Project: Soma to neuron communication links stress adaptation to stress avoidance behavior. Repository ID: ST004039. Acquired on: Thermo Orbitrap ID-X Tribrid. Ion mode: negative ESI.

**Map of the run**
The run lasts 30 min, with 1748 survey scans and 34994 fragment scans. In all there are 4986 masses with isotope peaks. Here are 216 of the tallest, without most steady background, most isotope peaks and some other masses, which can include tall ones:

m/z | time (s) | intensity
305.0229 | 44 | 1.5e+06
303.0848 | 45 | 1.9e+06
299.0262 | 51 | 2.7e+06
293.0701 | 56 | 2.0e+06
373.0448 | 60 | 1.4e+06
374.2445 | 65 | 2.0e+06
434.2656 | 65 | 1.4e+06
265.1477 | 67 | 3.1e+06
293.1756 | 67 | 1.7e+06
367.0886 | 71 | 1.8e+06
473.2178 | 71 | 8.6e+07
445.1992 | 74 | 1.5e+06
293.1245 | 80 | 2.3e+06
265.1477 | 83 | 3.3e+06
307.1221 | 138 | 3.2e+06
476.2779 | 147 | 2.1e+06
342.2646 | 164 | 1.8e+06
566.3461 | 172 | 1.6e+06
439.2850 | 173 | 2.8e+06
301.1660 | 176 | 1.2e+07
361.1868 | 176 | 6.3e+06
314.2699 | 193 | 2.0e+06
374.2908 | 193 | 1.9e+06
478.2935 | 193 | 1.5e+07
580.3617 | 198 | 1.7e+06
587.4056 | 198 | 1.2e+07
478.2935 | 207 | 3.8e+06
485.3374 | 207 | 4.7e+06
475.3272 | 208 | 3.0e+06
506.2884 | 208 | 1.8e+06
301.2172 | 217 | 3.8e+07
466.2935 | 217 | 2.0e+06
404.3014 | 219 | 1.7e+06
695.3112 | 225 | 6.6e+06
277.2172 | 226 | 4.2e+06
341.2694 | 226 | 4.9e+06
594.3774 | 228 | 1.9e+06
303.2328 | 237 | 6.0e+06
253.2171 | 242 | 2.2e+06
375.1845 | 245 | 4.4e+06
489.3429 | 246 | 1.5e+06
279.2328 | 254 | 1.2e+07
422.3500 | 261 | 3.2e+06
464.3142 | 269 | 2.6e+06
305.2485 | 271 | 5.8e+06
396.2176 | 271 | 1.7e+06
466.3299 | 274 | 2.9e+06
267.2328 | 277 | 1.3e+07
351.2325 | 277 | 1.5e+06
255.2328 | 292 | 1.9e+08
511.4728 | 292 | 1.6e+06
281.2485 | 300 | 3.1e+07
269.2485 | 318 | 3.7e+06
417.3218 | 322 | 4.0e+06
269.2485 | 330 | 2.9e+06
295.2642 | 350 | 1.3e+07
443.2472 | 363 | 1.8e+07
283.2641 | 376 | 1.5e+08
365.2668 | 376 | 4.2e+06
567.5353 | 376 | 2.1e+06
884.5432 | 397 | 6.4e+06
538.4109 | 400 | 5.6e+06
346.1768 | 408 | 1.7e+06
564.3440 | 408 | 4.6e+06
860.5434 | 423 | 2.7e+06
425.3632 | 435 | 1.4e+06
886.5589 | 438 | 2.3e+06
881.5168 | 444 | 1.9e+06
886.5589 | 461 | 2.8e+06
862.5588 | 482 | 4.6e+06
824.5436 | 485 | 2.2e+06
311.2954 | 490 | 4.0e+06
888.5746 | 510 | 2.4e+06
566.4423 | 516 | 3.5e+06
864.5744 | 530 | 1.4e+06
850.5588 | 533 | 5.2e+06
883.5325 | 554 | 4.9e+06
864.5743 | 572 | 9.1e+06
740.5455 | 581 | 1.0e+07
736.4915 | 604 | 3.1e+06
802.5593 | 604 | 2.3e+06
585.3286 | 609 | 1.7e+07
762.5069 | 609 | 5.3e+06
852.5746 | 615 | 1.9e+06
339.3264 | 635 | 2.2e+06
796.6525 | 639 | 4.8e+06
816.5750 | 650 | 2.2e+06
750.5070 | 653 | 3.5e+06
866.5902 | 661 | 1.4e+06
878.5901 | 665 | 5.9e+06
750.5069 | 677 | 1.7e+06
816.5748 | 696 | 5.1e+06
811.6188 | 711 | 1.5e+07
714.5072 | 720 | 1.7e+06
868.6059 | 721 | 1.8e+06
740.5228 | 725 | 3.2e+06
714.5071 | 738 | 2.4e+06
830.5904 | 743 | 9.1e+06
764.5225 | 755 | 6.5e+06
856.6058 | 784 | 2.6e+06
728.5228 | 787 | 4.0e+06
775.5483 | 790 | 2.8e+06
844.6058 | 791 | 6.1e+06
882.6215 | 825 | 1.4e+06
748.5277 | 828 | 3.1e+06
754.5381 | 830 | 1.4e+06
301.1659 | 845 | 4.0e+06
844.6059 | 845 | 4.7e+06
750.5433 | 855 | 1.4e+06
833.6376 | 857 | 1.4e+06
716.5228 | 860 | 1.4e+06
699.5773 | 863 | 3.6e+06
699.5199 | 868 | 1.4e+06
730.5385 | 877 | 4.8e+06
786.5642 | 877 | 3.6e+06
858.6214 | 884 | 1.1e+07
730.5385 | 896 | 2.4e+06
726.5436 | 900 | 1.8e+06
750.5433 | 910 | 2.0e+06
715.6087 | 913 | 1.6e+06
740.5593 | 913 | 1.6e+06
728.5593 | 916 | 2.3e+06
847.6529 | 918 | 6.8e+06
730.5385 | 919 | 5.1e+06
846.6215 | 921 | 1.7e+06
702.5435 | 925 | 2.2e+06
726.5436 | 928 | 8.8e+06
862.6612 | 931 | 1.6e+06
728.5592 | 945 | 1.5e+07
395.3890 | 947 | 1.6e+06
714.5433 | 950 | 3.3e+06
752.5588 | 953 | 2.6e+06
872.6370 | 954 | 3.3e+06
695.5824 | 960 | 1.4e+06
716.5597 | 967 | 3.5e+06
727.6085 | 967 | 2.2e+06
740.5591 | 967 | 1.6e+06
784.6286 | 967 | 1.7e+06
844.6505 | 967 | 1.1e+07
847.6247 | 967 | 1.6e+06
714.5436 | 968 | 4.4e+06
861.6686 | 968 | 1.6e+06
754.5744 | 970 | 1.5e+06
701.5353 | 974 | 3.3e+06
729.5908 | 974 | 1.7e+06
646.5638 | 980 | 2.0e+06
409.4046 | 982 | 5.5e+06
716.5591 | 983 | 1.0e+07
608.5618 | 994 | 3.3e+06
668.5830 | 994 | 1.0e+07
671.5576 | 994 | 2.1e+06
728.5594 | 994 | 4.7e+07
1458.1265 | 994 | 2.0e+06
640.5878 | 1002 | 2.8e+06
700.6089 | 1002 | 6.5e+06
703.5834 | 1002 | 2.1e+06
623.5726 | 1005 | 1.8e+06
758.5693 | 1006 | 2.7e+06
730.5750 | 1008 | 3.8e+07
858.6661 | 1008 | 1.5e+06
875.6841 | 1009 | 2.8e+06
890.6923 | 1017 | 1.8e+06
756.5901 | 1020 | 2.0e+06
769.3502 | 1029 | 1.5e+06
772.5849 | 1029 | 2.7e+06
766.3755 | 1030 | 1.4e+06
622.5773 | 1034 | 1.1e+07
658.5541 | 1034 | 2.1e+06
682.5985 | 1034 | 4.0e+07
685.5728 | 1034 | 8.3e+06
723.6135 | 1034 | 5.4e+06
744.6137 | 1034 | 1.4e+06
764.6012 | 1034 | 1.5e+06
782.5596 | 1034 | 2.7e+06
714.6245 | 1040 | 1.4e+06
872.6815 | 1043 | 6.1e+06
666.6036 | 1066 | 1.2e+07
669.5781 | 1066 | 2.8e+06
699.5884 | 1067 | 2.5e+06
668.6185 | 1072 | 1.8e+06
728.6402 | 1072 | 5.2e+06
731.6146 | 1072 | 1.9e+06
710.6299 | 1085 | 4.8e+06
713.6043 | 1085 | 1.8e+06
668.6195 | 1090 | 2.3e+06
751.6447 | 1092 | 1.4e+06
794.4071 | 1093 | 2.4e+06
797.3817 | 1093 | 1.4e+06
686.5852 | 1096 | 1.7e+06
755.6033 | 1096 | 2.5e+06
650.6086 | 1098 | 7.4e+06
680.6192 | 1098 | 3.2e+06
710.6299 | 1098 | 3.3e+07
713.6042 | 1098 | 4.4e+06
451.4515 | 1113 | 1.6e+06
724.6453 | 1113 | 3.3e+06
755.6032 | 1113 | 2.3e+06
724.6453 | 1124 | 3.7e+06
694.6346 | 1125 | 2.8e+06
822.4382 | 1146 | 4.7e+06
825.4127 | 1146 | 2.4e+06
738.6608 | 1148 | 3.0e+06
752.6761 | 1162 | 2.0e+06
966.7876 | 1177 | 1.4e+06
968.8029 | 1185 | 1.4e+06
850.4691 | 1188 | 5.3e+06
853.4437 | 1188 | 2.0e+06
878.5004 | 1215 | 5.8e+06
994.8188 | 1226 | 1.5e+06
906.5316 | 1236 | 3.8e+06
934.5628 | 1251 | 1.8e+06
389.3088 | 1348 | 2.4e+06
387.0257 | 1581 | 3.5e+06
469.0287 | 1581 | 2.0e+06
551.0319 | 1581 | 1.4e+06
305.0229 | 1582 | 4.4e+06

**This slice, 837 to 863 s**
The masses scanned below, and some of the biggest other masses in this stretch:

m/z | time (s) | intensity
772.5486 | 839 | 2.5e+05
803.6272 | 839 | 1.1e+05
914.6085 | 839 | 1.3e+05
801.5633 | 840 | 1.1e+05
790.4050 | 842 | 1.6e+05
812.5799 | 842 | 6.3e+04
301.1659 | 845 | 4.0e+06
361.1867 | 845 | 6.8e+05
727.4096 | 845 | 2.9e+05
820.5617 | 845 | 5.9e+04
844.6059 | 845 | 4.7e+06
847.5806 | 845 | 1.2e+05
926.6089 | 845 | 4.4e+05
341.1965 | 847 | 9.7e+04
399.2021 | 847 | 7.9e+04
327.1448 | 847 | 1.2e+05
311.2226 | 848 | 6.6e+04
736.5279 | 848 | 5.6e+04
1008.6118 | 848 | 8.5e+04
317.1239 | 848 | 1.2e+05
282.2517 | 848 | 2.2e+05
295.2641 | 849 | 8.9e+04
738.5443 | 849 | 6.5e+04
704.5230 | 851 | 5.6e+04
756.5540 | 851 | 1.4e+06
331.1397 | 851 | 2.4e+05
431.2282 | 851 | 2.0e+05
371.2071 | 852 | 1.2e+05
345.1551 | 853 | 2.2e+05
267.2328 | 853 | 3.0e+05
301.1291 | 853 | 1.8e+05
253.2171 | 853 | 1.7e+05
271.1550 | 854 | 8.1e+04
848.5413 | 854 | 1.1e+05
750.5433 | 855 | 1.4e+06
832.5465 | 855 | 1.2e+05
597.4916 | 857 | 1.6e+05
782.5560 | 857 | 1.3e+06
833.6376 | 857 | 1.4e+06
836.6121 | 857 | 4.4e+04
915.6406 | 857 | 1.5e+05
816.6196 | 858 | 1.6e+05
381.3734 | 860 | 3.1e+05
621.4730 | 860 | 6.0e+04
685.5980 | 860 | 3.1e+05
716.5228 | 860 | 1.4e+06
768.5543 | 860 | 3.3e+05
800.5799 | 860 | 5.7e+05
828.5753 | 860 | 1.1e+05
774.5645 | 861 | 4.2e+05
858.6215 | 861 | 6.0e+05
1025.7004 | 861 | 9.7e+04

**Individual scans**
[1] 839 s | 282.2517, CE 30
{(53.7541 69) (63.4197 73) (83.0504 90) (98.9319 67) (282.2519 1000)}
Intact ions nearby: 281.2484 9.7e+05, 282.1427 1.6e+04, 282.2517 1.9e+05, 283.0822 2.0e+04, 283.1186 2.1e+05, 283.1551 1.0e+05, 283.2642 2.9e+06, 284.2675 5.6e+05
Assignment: Ion formula probably C18H33O2-. The selected precursor is its M+1 isotope peak.

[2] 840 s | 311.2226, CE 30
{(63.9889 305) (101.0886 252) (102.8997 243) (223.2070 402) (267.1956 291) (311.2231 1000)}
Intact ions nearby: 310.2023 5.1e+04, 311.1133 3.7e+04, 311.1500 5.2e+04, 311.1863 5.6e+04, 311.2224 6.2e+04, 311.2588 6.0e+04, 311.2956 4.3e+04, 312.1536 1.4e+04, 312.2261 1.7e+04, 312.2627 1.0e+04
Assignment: Ion formula probably C18H31O4-. The spectrum may be mixed.

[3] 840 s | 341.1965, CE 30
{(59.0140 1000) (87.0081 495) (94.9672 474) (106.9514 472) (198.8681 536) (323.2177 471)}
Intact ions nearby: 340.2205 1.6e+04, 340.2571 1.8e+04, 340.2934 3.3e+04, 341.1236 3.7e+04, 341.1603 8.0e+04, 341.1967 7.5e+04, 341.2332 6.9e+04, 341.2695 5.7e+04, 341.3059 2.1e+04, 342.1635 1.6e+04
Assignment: Ion formula probably C18H29O6-. The spectrum may be mixed.

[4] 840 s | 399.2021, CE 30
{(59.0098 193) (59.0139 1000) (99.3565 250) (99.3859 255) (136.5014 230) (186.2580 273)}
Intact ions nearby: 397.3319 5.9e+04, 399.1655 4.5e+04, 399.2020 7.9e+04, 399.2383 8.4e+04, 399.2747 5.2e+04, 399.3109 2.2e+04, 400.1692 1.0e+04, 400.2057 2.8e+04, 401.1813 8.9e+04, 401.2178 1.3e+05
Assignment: The ion is C20H31O8-. A better scan would help confirm this. Much of the strong signal is not assigned to this ion. The spectrum may be mixed.

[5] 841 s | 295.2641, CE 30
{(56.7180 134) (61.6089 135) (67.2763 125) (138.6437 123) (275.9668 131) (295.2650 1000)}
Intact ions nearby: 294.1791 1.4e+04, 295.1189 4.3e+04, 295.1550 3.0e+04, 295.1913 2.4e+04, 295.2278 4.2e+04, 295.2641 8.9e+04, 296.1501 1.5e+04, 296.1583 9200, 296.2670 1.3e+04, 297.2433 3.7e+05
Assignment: The ion is C19H35O2-. May be an in-source fragment. The spectrum may be mixed.

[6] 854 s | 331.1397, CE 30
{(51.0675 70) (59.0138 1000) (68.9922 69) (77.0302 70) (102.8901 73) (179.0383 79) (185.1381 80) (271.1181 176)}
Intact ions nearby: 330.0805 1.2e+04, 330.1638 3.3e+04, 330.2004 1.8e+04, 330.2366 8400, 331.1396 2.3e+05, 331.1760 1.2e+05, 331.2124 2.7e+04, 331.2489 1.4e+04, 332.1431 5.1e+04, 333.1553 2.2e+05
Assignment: Ion formula probably C15H23O8-. (p = 0.65).
Peak formulas, by exact mass: 59.0138 C2H3O2- | 271.1181 C13H19O6- loss of C2H4O2

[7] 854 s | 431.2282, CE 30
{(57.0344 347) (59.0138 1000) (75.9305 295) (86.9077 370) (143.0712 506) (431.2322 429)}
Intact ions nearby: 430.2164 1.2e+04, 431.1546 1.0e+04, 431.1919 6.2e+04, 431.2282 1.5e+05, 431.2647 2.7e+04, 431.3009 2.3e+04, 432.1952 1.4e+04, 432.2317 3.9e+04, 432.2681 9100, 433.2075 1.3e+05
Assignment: Ion formula probably C21H35O9-. (p = 0.89).
Peak formulas, by exact mass: 57.0344 C3H5O- | 59.0138 C2H3O2- | 143.0712 C7H11O3- | 431.2322 precursor

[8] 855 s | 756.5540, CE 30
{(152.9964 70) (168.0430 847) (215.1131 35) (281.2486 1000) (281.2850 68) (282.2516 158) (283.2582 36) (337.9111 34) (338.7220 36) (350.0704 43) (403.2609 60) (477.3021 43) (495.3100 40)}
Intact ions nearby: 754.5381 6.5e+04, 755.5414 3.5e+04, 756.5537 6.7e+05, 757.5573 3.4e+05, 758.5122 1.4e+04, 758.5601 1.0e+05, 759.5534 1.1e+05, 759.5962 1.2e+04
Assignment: Ion formula probably C42H79NO8P-. (p = 0.79).
Peak formulas, by exact mass: 152.9964 C3H6O5P- | 168.0430 C4H11NO4P- | 281.2486 C18H33O2- | 281.2850 C19H37O- | 403.2609 C21H40O5P-

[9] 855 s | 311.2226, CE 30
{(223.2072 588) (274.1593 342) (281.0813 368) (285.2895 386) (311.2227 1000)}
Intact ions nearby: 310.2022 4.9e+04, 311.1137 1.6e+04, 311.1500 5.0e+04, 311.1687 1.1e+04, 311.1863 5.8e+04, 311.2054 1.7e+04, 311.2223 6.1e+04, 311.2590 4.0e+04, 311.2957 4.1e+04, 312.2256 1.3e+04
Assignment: Ion formula probably C18H31O4-. The spectrum may be mixed.

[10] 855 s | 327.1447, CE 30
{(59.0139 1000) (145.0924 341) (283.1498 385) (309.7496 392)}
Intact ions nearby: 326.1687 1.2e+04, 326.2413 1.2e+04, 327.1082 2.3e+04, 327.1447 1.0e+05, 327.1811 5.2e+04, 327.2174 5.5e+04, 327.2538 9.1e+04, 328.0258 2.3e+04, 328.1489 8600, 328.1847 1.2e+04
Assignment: The ion is C16H23O7-. A better scan would help confirm this. The spectrum may be mixed.

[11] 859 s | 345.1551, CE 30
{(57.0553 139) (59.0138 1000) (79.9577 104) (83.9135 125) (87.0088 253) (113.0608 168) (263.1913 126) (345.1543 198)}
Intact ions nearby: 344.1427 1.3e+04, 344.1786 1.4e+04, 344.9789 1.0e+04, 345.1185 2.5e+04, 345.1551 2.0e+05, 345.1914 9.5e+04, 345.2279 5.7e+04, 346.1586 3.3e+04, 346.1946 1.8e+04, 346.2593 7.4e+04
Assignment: The ion is C16H25O8-. (p = 0.97).
Peak formulas, by exact mass: 59.0138 C2H3O2- | 87.0088 C3H3O3- | 113.0608 C6H9O2- | 345.1543 precursor

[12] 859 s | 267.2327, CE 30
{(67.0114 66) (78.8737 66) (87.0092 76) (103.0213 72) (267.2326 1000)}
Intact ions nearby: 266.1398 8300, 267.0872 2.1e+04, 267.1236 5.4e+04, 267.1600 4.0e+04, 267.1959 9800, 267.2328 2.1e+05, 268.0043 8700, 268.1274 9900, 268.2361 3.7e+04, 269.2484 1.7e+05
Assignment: Ion formula probably C17H31O2-. Another ion of the same compound would help confirm this.

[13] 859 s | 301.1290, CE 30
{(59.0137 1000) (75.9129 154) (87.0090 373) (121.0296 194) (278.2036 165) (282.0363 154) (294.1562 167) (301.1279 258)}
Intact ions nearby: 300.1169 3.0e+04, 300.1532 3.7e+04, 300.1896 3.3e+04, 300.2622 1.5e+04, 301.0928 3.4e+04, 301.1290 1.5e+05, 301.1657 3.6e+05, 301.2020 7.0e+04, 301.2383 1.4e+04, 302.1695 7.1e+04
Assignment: Ion formula probably C14H21O7-. (p = 0.53) The spectrum may be mixed.
Peak formulas, by exact mass: 59.0137 C2H3O2- | 87.0090 C3H3O3- | 121.0296 C7H5O2- | 301.1279 precursor

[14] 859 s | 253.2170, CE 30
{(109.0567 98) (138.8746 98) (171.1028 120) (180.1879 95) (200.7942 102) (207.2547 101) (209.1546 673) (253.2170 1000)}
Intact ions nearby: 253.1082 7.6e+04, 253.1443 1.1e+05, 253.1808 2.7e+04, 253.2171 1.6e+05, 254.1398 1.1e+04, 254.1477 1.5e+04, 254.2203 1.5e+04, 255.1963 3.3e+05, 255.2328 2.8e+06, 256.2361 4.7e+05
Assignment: The ion is C16H29O2-. May be an in-source fragment. (p = 0.95).
Peak formulas, by exact mass: 209.1546 C13H21O2- loss of C3H8 | 253.2170 precursor

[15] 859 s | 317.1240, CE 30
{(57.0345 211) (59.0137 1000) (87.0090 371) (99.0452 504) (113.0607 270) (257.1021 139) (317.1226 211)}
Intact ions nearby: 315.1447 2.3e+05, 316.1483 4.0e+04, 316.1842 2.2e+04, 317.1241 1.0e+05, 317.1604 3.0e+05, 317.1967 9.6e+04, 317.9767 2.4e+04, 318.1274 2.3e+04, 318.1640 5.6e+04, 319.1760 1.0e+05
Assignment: Ion formula probably C14H21O8-. (p = 0.57) The spectrum may be mixed.
Peak formulas, by exact mass: 57.0345 C3H5O- | 59.0137 C2H3O2- | 87.0090 C3H3O3- | 99.0452 C5H7O2- | 113.0607 C6H9O2- | 257.1021 C12H17O6- loss of C2H4O2 | 317.1226 precursor

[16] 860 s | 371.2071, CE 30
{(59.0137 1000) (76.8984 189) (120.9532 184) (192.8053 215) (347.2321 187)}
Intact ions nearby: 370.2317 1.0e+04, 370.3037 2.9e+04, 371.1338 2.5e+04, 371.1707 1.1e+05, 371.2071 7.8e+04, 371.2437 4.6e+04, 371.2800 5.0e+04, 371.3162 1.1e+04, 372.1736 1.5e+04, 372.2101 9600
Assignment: Ion formula probably C19H31O7-. (p = 0.86) The spectrum may be mixed.
Peak formulas, by exact mass: 59.0137 C2H3O2-

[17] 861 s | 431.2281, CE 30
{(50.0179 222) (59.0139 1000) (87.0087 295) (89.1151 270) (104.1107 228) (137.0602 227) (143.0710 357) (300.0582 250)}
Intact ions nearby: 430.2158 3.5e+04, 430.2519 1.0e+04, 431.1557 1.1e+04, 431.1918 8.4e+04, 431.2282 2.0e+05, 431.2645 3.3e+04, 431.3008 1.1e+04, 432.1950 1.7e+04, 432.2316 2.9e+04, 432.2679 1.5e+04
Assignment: The ion is C21H35O9-. A better scan would help confirm this. (p = 0.93).
Peak formulas, by exact mass: 59.0139 C2H3O2- | 87.0087 C3H3O3- | 137.0602 C8H9O2- | 143.0710 C7H11O3-

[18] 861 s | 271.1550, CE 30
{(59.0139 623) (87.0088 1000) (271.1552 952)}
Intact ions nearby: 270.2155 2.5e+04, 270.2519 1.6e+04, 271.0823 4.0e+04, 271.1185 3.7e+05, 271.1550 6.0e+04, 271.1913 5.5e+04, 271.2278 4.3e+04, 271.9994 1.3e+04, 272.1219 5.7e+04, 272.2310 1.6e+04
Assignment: Ion formula probably C14H23O5-. (p = 0.62) The spectrum may be mixed.
Peak formulas, by exact mass: 59.0139 C2H3O2- | 87.0088 C3H3O3- | 271.1552 precursor

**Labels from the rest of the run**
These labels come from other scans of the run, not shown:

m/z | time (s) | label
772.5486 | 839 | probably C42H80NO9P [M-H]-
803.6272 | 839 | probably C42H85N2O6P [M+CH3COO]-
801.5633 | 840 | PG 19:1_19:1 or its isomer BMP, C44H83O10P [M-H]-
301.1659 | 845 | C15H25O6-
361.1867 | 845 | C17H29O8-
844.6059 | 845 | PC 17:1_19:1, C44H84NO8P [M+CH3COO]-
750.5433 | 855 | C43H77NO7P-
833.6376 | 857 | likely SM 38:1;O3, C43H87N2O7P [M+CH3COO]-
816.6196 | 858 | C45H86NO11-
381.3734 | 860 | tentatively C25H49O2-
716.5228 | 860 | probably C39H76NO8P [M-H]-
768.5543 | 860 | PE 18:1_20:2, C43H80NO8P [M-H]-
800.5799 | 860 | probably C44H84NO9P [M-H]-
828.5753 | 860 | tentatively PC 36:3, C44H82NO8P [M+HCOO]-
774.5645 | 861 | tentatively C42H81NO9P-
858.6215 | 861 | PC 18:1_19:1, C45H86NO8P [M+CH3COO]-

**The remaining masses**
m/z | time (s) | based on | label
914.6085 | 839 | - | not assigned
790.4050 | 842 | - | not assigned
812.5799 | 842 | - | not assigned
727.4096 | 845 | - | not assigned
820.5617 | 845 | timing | probably [M+Cl]- of the molecule that gives 844.6059 (PC 17:1_19:1)
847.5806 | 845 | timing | probably [M+NO3]- of the molecule that gives 844.6059 (PC 17:1_19:1)
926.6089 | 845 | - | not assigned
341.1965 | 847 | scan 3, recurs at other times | tentatively C18H29O6- (the spectrum may be mixed) (perhaps background, or a peak's tail)
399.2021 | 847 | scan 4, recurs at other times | probably C20H31O8- (the spectrum may be mixed) (perhaps background, or a peak's tail)
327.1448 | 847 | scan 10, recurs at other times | probably C16H23O7- (the spectrum may be mixed) (perhaps background, or a peak's tail)
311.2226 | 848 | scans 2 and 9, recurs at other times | tentatively C18H31O4- (the spectrum may be mixed) (perhaps background, or a peak's tail)
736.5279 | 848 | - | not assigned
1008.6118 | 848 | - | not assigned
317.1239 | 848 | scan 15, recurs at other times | tentatively C14H21O8- (the spectrum may be mixed) (perhaps background, or a peak's tail)
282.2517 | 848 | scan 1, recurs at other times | perhaps an isotope peak of C18H33O2- (perhaps background, or a peak's tail)
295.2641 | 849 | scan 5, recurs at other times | probably C19H35O2- (the spectrum may be mixed) (perhaps background, or a peak's tail)
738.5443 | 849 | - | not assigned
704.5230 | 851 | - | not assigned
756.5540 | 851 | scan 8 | tentatively C42H79NO8P-
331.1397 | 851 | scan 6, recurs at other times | tentatively C15H23O8- (perhaps background, or a peak's tail)
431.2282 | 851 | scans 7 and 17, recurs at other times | tentatively C21H35O9- (perhaps background, or a peak's tail)
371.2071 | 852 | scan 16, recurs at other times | tentatively C19H31O7- (the spectrum may be mixed) (perhaps background, or a peak's tail)
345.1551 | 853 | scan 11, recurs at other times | C16H25O8- (perhaps background, or a peak's tail)
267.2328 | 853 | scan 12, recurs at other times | tentatively C17H31O2- (perhaps background, or a peak's tail)
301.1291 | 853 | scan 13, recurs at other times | tentatively C14H21O7- (the spectrum may be mixed) (perhaps background, or a peak's tail)
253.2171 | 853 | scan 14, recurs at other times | C16H29O2- (perhaps background, or a peak's tail)
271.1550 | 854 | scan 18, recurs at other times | tentatively C14H23O5- (the spectrum may be mixed) (perhaps background, or a peak's tail)
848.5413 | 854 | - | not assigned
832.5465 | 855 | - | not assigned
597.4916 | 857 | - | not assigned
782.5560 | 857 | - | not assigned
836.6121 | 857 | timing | probably [M+NO3]- of the molecule that gives 833.6376 (likely SM 38:1;O3)
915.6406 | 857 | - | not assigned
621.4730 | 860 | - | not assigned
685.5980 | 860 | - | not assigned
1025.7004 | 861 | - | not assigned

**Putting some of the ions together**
- At 845 s, 3 masses probably come from one molecule, PC 17:1_19:1 (C44H84NO8P): 844.6059 [M+CH3COO]-, 820.5617 [M+Cl]- and 847.5806 [M+NO3]-.
- At 857 s, 2 masses probably come from one molecule, likely SM 38:1;O3 (C43H87N2O7P): 833.6376 [M+CH3COO]- and 836.6121 [M+NO3]-.